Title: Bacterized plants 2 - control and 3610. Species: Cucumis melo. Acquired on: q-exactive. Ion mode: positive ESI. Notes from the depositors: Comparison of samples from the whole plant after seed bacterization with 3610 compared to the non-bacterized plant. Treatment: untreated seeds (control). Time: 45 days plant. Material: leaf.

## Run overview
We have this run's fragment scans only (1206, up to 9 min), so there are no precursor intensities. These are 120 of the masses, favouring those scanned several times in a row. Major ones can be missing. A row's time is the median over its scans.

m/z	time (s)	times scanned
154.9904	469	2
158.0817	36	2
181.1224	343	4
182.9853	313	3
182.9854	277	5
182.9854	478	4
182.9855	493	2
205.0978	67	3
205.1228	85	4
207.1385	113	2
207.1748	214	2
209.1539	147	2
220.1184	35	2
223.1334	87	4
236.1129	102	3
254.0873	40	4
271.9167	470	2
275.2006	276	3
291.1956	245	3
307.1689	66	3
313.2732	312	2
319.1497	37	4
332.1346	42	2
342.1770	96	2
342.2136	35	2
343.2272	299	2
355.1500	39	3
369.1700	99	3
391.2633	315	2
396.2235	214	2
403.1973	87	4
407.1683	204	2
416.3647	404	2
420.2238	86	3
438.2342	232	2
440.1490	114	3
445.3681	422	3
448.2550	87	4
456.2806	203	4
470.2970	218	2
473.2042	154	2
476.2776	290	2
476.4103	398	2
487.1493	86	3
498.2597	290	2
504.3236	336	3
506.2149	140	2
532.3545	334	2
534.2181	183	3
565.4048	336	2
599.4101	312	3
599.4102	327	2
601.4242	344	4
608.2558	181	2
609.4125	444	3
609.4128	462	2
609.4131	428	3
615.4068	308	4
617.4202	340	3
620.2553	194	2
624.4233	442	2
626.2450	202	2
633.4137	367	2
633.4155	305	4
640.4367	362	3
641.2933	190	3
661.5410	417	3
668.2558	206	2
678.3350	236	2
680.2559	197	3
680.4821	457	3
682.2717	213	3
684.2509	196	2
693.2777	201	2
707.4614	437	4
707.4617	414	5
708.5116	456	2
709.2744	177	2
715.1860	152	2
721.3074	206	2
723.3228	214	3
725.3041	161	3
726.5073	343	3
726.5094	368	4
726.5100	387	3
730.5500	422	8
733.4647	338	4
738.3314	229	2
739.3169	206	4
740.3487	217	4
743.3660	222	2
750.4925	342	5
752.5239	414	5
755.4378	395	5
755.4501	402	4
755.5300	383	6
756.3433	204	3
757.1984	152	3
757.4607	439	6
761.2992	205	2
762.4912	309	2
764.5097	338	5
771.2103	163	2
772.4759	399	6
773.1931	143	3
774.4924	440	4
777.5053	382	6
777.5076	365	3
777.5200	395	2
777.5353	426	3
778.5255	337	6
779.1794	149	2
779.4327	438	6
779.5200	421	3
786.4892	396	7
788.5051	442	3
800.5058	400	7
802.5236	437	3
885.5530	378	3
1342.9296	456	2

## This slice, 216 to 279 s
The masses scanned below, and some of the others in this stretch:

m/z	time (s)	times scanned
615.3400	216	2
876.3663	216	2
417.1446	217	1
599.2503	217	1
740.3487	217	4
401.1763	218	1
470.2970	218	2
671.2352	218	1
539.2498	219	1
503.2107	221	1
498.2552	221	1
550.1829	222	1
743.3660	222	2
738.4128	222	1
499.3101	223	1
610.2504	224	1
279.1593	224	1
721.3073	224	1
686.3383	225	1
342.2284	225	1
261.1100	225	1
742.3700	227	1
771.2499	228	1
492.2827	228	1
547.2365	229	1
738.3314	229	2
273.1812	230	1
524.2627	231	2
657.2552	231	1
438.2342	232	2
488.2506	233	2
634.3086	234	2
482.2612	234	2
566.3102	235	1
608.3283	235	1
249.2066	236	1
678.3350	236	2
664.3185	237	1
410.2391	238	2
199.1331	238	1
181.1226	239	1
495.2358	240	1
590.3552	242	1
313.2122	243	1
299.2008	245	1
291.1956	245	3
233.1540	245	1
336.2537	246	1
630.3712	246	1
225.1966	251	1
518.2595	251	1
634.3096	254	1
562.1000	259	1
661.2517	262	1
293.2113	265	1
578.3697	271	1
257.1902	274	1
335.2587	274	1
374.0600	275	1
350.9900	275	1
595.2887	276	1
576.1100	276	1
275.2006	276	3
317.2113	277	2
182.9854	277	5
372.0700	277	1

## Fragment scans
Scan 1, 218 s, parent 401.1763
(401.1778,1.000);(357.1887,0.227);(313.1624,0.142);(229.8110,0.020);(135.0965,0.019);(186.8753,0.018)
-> Ion C17H30NaO9+, likely [M+Na]+ of C17H30O9; structure open. Another ion of the same compound would help confirm this.
Peaks: 313.1624 C14H26NaO6+; 357.1887 C16H30NaO7+; 401.1778 C17H30NaO9+ precursor

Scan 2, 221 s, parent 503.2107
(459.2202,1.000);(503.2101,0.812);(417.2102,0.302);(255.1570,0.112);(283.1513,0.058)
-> Ion C21H36NaO12+, likely [M+Na]+ of C21H36O12; structure open.
Peaks: 255.1570 C12H24NaO4+; 283.1513 C13H24NaO5+; 417.2102 C18H34NaO9+; 459.2202 C20H36NaO10+; 503.2101 C21H36NaO12+ precursor

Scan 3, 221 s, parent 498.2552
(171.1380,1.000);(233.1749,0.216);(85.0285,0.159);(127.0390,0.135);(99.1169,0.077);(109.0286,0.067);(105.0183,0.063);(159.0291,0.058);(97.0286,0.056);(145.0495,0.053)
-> Elutes with scan 2, and together they fit one molecule, C21H36O12, as [M+Na]+ there and [M+NH4]+ here. So this ion is probably C21H40NO12+.
Peaks: 85.0285 C4H5O2+; 97.0286 C5H5O2+; 99.1169 C7H15+; 105.0183 C3H5O4+; 109.0286 C6H5O2+; 127.0390 C6H7O3+; 145.0495 C6H9O4+; 159.0291 C6H7O5+; 171.1380 C10H19O2+; 233.1749 C12H25O4+

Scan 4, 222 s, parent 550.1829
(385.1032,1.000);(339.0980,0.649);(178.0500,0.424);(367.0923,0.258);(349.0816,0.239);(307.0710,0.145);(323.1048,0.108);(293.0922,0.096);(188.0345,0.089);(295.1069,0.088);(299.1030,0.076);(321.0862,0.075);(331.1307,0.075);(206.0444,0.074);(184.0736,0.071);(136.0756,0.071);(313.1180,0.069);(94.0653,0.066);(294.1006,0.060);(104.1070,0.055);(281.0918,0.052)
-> Ion C28H28N3O9+, likely [M+H]+ of C28H27N3O9; structure open.
Peaks: 94.0653 C6H8N+; 104.1070 C5H14NO+; 136.0756 C8H10NO+; 178.0500 C9H8NO3+; 188.0345 C10H6NO3+; 206.0444 C10H8NO4+; 281.0918 C16H13N2O3+; 293.0922 C17H13N2O3+; 295.1069 C17H15N2O3+; 299.1030 C16H15N2O4+; 307.0710 C17H11N2O4+; 313.1180 C17H17N2O4+; 321.0862 C18H13N2O4+; 323.1048 C21H13N3O+•; 331.1307 C17H19N2O5+; 339.0980 C18H15N2O5+; 349.0816 C19H13N2O5+; 367.0923 C19H15N2O6+; 385.1032 C19H17N2O7+

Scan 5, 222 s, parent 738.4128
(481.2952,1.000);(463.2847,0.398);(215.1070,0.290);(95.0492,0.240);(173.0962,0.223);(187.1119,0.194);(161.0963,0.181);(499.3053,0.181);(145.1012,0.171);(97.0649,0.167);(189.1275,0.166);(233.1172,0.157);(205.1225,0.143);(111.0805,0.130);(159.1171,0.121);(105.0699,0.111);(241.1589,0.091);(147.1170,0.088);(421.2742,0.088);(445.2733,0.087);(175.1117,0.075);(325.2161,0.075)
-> By mass alone: 159.1171 C12H15+, 147.1170 C11H15+, 145.1012 C11H13+, 105.0699 C8H9+, 97.0649 C6H9O+, 95.0492 C6H7O+.

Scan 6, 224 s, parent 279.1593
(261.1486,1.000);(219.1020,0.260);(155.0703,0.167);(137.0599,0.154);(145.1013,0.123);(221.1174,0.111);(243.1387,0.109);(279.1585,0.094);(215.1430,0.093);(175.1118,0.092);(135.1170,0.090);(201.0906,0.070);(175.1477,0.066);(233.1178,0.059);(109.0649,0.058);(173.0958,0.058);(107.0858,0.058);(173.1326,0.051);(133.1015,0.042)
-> The ion is C16H23O4+.
Peaks: 107.0858 C8H11+; 109.0649 C7H9O+; 133.1015 C10H13+; 135.1170 C10H15+; 137.0599 C8H9O2+; 145.1013 C11H13+; 155.0703 C8H11O3+; 173.0958 C12H13O+; 173.1326 C13H17+; 175.1118 C12H15O+; 175.1477 C13H19+; 201.0906 C13H13O2+; 215.1430 C15H19O+; 219.1020 C13H15O3+; 221.1174 C13H17O3+; 233.1178 C14H17O3+; 243.1387 C16H19O2+; 261.1486 C16H21O3+; 279.1585 C16H23O4+ precursor

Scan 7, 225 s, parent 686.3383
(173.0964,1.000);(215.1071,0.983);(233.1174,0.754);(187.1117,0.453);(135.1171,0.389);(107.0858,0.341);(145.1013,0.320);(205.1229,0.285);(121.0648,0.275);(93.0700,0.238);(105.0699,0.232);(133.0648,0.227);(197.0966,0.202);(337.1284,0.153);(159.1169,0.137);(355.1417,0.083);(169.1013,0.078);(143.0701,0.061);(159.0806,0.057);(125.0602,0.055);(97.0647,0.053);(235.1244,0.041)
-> Tentative formulas, best first: C33H52NO14+, score 0.65. Top candidate: [M+NH4]+ of C33H48O14. If C33H52NO14+: fragment formulas: 337.1284 C17H21O7+, 233.1174 C14H17O3+, 215.1071 C14H15O2+, 205.1229 C13H17O2+, 197.0966 C14H13O+, 187.1117 C13H15O+, 173.0964 C12H13O+, 169.1013 C13H13+, 159.1169 C12H15+, 159.0806 C11H11O+, 145.1013 C11H13+, 143.0701 C7H11O3+, 135.1171 C10H15+, 133.0648 C9H9O+, 125.0602 C7H9O2+, 121.0648 C8H9O+, 107.0858 C8H11+, 105.0699 C8H9+, 97.0647 C6H9O+, 93.0700 C7H9+.

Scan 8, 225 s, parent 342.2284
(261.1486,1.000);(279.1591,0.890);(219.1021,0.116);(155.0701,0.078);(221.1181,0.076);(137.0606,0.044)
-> Tentative formulas, best first: C18H32NO5+, score 0.80. If C18H32NO5+: assigned ions: 279.1591 C16H23O4+, 261.1486 C16H21O3+, 155.0701 C8H11O3+, 137.0606 C8H9O2+.

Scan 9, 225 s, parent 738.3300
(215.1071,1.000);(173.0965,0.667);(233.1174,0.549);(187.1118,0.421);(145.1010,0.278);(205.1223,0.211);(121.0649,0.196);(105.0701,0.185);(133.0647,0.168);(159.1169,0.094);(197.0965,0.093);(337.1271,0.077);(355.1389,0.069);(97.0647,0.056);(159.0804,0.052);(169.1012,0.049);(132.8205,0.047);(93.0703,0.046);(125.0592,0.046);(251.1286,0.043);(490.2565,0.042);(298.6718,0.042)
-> Tentative formulas, best first: C31H52N3O17+, score 0.11. By mass alone: 159.1169 C12H15+, 145.1010 C11H13+, 121.0649 C8H9O+, 105.0701 C8H9+.

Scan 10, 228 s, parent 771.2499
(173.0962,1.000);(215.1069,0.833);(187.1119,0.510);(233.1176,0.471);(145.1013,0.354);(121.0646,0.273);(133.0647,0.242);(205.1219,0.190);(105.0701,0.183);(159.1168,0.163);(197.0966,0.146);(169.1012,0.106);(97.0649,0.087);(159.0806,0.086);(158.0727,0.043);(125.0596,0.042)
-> By mass alone: 169.1012 C13H13+, 159.1168 C12H15+, 145.1013 C11H13+, 105.0701 C8H9+, 97.0649 C6H9O+.

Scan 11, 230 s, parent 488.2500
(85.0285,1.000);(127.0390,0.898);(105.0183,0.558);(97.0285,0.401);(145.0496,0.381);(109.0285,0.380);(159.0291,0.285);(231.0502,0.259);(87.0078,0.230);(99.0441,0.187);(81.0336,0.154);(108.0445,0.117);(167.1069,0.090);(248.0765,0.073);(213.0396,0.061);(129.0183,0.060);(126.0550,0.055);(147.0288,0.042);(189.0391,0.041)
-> Ion C23H38NO10+, likely [M+NH4]+ of C23H34O10; structure open.
Peaks: 81.0336 C5H5O+; 85.0285 C4H5O2+; 87.0078 C3H3O3+; 97.0285 C5H5O2+; 99.0441 C5H7O2+; 105.0183 C3H5O4+; 109.0285 C6H5O2+; 127.0390 C6H7O3+; 129.0183 C5H5O4+; 145.0496 C6H9O4+; 147.0288 C5H7O5+; 159.0291 C6H7O5+; 167.1069 C10H15O2+; 189.0391 C7H9O6+; 213.0396 C9H9O6+; 231.0502 C9H11O7+; 248.0765 C9H14NO7+
Candidates for C23H34O10 [M+NH4]+, with the chance of each: CC(C)(C)c1cc(OC2OC(COC(=O)CC(=O)O)C(O)C(O)C2O)cc(C(C)(C)C)c1O (in silico) 0.10; other 0.90

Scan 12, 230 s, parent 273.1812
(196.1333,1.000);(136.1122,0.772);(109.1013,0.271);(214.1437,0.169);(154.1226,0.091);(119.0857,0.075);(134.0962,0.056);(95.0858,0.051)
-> Ion C13H25N2O4+, likely [M+NH4]+ of C13H21NO4; structure open.
Peaks: 95.0858 C7H11+; 109.1013 C8H13+; 119.0857 C9H11+; 134.0962 C9H12N+; 136.1122 C9H14N+; 154.1226 C9H16NO+; 196.1333 C11H18NO2+; 214.1437 C11H20NO3+

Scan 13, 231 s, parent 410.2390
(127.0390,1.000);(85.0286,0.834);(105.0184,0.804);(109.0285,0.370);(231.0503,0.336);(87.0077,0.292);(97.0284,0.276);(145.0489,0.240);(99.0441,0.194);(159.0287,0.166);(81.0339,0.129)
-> Ion C18H36NO9+, likely [M+NH4]+ of C18H32O9; structure open.
Peaks: 81.0339 C5H5O+; 85.0286 C4H5O2+; 87.0077 C3H3O3+; 97.0284 C5H5O2+; 99.0441 C5H7O2+; 105.0184 C3H5O4+; 109.0285 C6H5O2+; 127.0390 C6H7O3+; 145.0489 C6H9O4+; 159.0287 C6H7O5+
Candidates for C18H32O9 [M+NH4]+, with the chance of each: CCCCCCCCCOC1OC(COC(=O)CC(=O)O)C(O)C(O)C1O (in silico) 0.13; other 0.87

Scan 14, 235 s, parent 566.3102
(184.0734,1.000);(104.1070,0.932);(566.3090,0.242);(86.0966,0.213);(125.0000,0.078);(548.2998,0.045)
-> Ion formula probably C26H49NO10P+.
Peaks: 86.0966 C5H12N+; 104.1070 C5H14NO+; 125.0000 C2H6O4P+; 184.0734 C5H15NO4P+; 548.2998 C26H47NO9P+; 566.3090 C26H49NO10P+ precursor

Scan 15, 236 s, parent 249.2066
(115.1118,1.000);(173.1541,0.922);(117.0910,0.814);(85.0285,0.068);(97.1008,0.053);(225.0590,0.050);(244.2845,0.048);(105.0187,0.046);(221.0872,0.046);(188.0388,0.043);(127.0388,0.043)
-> Ion C13H29O4+, likely [M+H]+ of C13H28O4; structure open. Class: Organooxygen compounds.
Peaks: 85.0285 C4H5O2+; 97.1008 C7H13+; 115.1118 C7H15O+; 117.0910 C6H13O2+; 173.1541 C10H21O2+

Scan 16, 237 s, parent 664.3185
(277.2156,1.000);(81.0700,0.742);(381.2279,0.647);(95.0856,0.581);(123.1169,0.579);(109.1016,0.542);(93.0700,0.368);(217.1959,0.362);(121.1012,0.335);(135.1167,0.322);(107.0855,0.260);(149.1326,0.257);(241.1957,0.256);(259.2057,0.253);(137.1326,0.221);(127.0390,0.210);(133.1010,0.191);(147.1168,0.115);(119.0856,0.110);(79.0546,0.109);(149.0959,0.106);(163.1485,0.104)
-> Tentative formulas, best first: C30H50NO15+, score 0.69. Top candidate: [M+NH4]+ of C30H46O15. If C30H50NO15+: fragment formulas: 381.2279 C21H33O6+, 277.2156 C18H29O2+, 259.2057 C18H27O+, 241.1957 C18H25+, 217.1959 C16H25+, 163.1485 C12H19+, 149.1326 C11H17+, 149.0959 C10H13O+, 147.1168 C11H15+, 137.1326 C10H17+, 135.1167 C10H15+, 133.1010 C10H13+, 127.0390 C6H7O3+, 123.1169 C9H15+, 121.1012 C9H13+, 119.0856 C9H11+, 109.1016 C8H13+, 107.0855 C8H11+, 95.0856 C7H11+, 93.0700 C7H9+, 81.0700 C6H9+, 79.0546 C6H7+.

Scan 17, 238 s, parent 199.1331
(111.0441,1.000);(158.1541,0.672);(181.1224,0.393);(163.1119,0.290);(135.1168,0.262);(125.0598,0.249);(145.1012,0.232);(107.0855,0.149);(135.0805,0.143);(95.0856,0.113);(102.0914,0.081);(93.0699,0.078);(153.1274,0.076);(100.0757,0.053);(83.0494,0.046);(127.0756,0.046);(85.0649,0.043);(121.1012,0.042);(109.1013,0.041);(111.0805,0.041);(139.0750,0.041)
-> Ion C11H19O3+, likely [M+H]+ of C11H18O3; structure open.
Peaks: 83.0494 C5H7O+; 85.0649 C5H9O+; 93.0699 C7H9+; 95.0856 C7H11+; 107.0855 C8H11+; 109.1013 C8H13+; 111.0441 C6H7O2+; 111.0805 C7H11O+; 121.1012 C9H13+; 125.0598 C7H9O2+; 127.0756 C7H11O2+; 135.0805 C9H11O+; 135.1168 C10H15+; 139.0750 C8H11O2+; 145.1012 C11H13+; 153.1274 C10H17O+; 163.1119 C11H15O+; 181.1224 C11H17O2+

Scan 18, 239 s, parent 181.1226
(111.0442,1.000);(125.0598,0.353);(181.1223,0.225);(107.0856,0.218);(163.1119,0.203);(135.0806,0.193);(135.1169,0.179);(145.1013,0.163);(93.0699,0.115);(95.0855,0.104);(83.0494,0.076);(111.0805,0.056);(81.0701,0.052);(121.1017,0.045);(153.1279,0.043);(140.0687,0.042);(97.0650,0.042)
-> Elutes with scan 17, and together they fit one molecule, C11H18O3, as [M+H]+ there and [M+H-H2O]+ here. That would make the ion C11H17O2+.
Peaks: 81.0701 C6H9+; 83.0494 C5H7O+; 93.0699 C7H9+; 95.0855 C7H11+; 97.0650 C6H9O+; 107.0856 C8H11+; 111.0442 C6H7O2+; 111.0805 C7H11O+; 121.1017 C9H13+; 125.0598 C7H9O2+; 135.0806 C9H11O+; 135.1169 C10H15+; 145.1013 C11H13+; 153.1279 C10H17O+; 163.1119 C11H15O+; 181.1223 C11H17O2+ precursor

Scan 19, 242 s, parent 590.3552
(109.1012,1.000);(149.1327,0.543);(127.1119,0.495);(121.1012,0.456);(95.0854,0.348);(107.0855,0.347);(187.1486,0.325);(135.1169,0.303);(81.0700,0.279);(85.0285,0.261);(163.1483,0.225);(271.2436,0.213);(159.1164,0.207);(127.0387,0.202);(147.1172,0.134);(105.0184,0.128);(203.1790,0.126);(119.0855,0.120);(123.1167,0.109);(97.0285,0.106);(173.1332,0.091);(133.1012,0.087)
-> Ion C29H52NO11+, likely [M+NH4]+ of C29H48O11; structure open.
Peaks: 81.0700 C6H9+; 85.0285 C4H5O2+; 95.0854 C7H11+; 97.0285 C5H5O2+; 105.0184 C3H5O4+; 107.0855 C8H11+; 109.1012 C8H13+; 119.0855 C9H11+; 121.1012 C9H13+; 123.1167 C9H15+; 127.0387 C6H7O3+; 127.1119 C8H15O+; 133.1012 C10H13+; 135.1169 C10H15+; 147.1172 C11H15+; 149.1327 C11H17+; 159.1164 C12H15+; 163.1483 C12H19+; 173.1332 C13H17+; 187.1486 C14H19+; 203.1790 C15H23+; 271.2436 C20H31+

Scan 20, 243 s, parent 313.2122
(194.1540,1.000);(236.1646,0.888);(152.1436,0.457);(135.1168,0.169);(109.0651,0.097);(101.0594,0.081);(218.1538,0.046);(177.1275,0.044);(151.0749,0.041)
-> Tentative formulas, best first: C16H29N2O4+, score 0.73. Top candidate: [M+H]+ of C16H28N2O4. If C16H29N2O4+: assigned ions: 236.1646 C14H22NO2+, 218.1538 C14H20NO+, 194.1540 C12H20NO+, 177.1275 C12H17O+, 152.1436 C10H18N+, 151.0749 C9H11O2+, 135.1168 C10H15+, 109.0651 C7H9O+, 101.0594 C5H9O2+.

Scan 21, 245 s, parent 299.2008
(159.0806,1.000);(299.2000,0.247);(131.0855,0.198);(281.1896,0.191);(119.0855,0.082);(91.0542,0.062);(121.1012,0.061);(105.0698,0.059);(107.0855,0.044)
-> The ion is C20H27O2+.
Peaks: 91.0542 C7H7+; 105.0698 C8H9+; 107.0855 C8H11+; 119.0855 C9H11+; 121.1012 C9H13+; 131.0855 C10H11+; 159.0806 C11H11O+; 281.1896 C20H25O+; 299.2000 C20H27O2+ precursor

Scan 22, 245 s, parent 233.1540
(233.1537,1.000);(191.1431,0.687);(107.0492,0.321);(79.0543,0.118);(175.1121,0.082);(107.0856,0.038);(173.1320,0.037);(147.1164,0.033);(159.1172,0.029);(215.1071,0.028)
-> The ion is C15H21O2+.
Peaks: 79.0543 C6H7+; 107.0492 C7H7O+; 107.0856 C8H11+; 147.1164 C11H15+; 159.1172 C12H15+; 173.1320 C13H17+; 175.1121 C12H15O+; 191.1431 C13H19O+; 233.1537 C15H21O2+ precursor

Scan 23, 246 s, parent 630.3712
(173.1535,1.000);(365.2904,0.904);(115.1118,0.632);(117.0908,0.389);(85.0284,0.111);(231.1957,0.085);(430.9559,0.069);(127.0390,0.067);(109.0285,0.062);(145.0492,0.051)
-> Ion formula probably C28H56NO14+.
Peaks: 85.0284 C4H5O2+; 109.0285 C6H5O2+; 115.1118 C7H15O+; 117.0908 C6H13O2+; 127.0390 C6H7O3+; 145.0492 C6H9O4+; 173.1535 C10H21O2+; 231.1957 C13H27O3+; 365.2904 C19H41O6+

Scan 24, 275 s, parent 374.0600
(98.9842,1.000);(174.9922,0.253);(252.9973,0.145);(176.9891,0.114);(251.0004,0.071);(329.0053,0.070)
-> Tentative formulas, best first: C12H18NNaO9P+, score 0.19.

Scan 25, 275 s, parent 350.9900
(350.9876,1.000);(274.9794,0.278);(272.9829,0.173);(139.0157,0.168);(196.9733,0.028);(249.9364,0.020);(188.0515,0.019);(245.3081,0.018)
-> Likely inorganic or metal-containing ion.

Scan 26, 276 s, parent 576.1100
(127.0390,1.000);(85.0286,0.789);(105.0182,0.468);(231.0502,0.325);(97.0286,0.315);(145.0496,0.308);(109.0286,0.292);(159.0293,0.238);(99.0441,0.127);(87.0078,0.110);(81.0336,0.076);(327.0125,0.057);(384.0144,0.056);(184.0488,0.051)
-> By mass alone: 109.0286 C6H5O2+, 105.0182 C3H5O4+, 97.0286 C5H5O2+, 87.0078 C3H3O3+, 85.0286 C4H5O2+, 81.0336 C5H5O+.

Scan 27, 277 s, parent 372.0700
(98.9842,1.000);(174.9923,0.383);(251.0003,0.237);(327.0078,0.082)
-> Not annotated.

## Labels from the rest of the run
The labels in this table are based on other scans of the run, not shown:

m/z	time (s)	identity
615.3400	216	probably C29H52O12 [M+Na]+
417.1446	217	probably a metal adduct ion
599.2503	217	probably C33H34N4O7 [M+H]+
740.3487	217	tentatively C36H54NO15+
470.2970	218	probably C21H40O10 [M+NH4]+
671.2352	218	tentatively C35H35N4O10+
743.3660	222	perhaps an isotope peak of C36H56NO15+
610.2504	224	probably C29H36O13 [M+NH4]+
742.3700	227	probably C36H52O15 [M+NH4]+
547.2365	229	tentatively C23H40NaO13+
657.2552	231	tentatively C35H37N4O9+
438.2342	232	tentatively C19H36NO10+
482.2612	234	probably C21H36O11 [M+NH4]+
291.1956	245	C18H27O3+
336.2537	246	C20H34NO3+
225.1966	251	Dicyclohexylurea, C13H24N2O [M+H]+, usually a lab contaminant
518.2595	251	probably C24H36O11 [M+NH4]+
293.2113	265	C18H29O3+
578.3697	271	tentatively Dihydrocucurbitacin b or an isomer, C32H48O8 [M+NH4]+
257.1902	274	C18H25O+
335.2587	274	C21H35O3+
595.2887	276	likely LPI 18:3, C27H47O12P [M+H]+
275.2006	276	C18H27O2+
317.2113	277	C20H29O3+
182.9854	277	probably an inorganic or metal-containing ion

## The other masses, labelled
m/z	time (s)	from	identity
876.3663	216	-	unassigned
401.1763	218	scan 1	probably C17H30O9 [M+Na]+
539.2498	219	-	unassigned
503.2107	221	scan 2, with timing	probably [M+Na]+ of the molecule that gives 498.2552 (C21H36O12)
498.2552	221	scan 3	probably C21H36O12 [M+NH4]+
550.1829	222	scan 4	probably C28H27N3O9 [M+H]+
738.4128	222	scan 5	unassigned
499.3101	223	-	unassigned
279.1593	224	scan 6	C16H23O4+
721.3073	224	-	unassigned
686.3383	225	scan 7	unassigned
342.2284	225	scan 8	unassigned
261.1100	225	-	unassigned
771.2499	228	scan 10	unassigned
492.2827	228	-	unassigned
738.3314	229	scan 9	unassigned
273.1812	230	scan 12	probably C13H21NO4 [M+NH4]+
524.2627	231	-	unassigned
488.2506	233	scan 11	probably C23H34O10 [M+NH4]+
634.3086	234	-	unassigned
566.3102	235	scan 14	tentatively C26H49NO10P+
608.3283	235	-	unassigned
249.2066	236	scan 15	probably C13H28O4 [M+H]+
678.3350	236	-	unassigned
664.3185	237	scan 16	unassigned
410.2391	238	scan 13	probably C18H32O9 [M+NH4]+
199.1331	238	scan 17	probably C11H18O3 [M+H]+
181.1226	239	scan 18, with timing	probably [M+H-H2O]+ of the molecule that gives 199.1331 (C11H18O3)
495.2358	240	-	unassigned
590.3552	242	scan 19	probably C29H48O11 [M+NH4]+
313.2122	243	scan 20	unassigned
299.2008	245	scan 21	C20H27O2+
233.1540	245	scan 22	C15H21O2+
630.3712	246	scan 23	tentatively C28H56NO14+
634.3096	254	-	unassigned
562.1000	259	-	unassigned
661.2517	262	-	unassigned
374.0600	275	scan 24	unassigned
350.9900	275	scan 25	probably an inorganic or metal-containing ion
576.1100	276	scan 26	unassigned
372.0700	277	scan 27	unassigned

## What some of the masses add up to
- At 221 s, 2 masses probably come from one molecule, C21H36O12: 498.2552 [M+NH4]+ and 503.2107 [M+Na]+.
- At 238 s, 2 masses probably come from one molecule, C11H18O3: 199.1331 [M+H]+ and 181.1226 [M+H-H2O]+.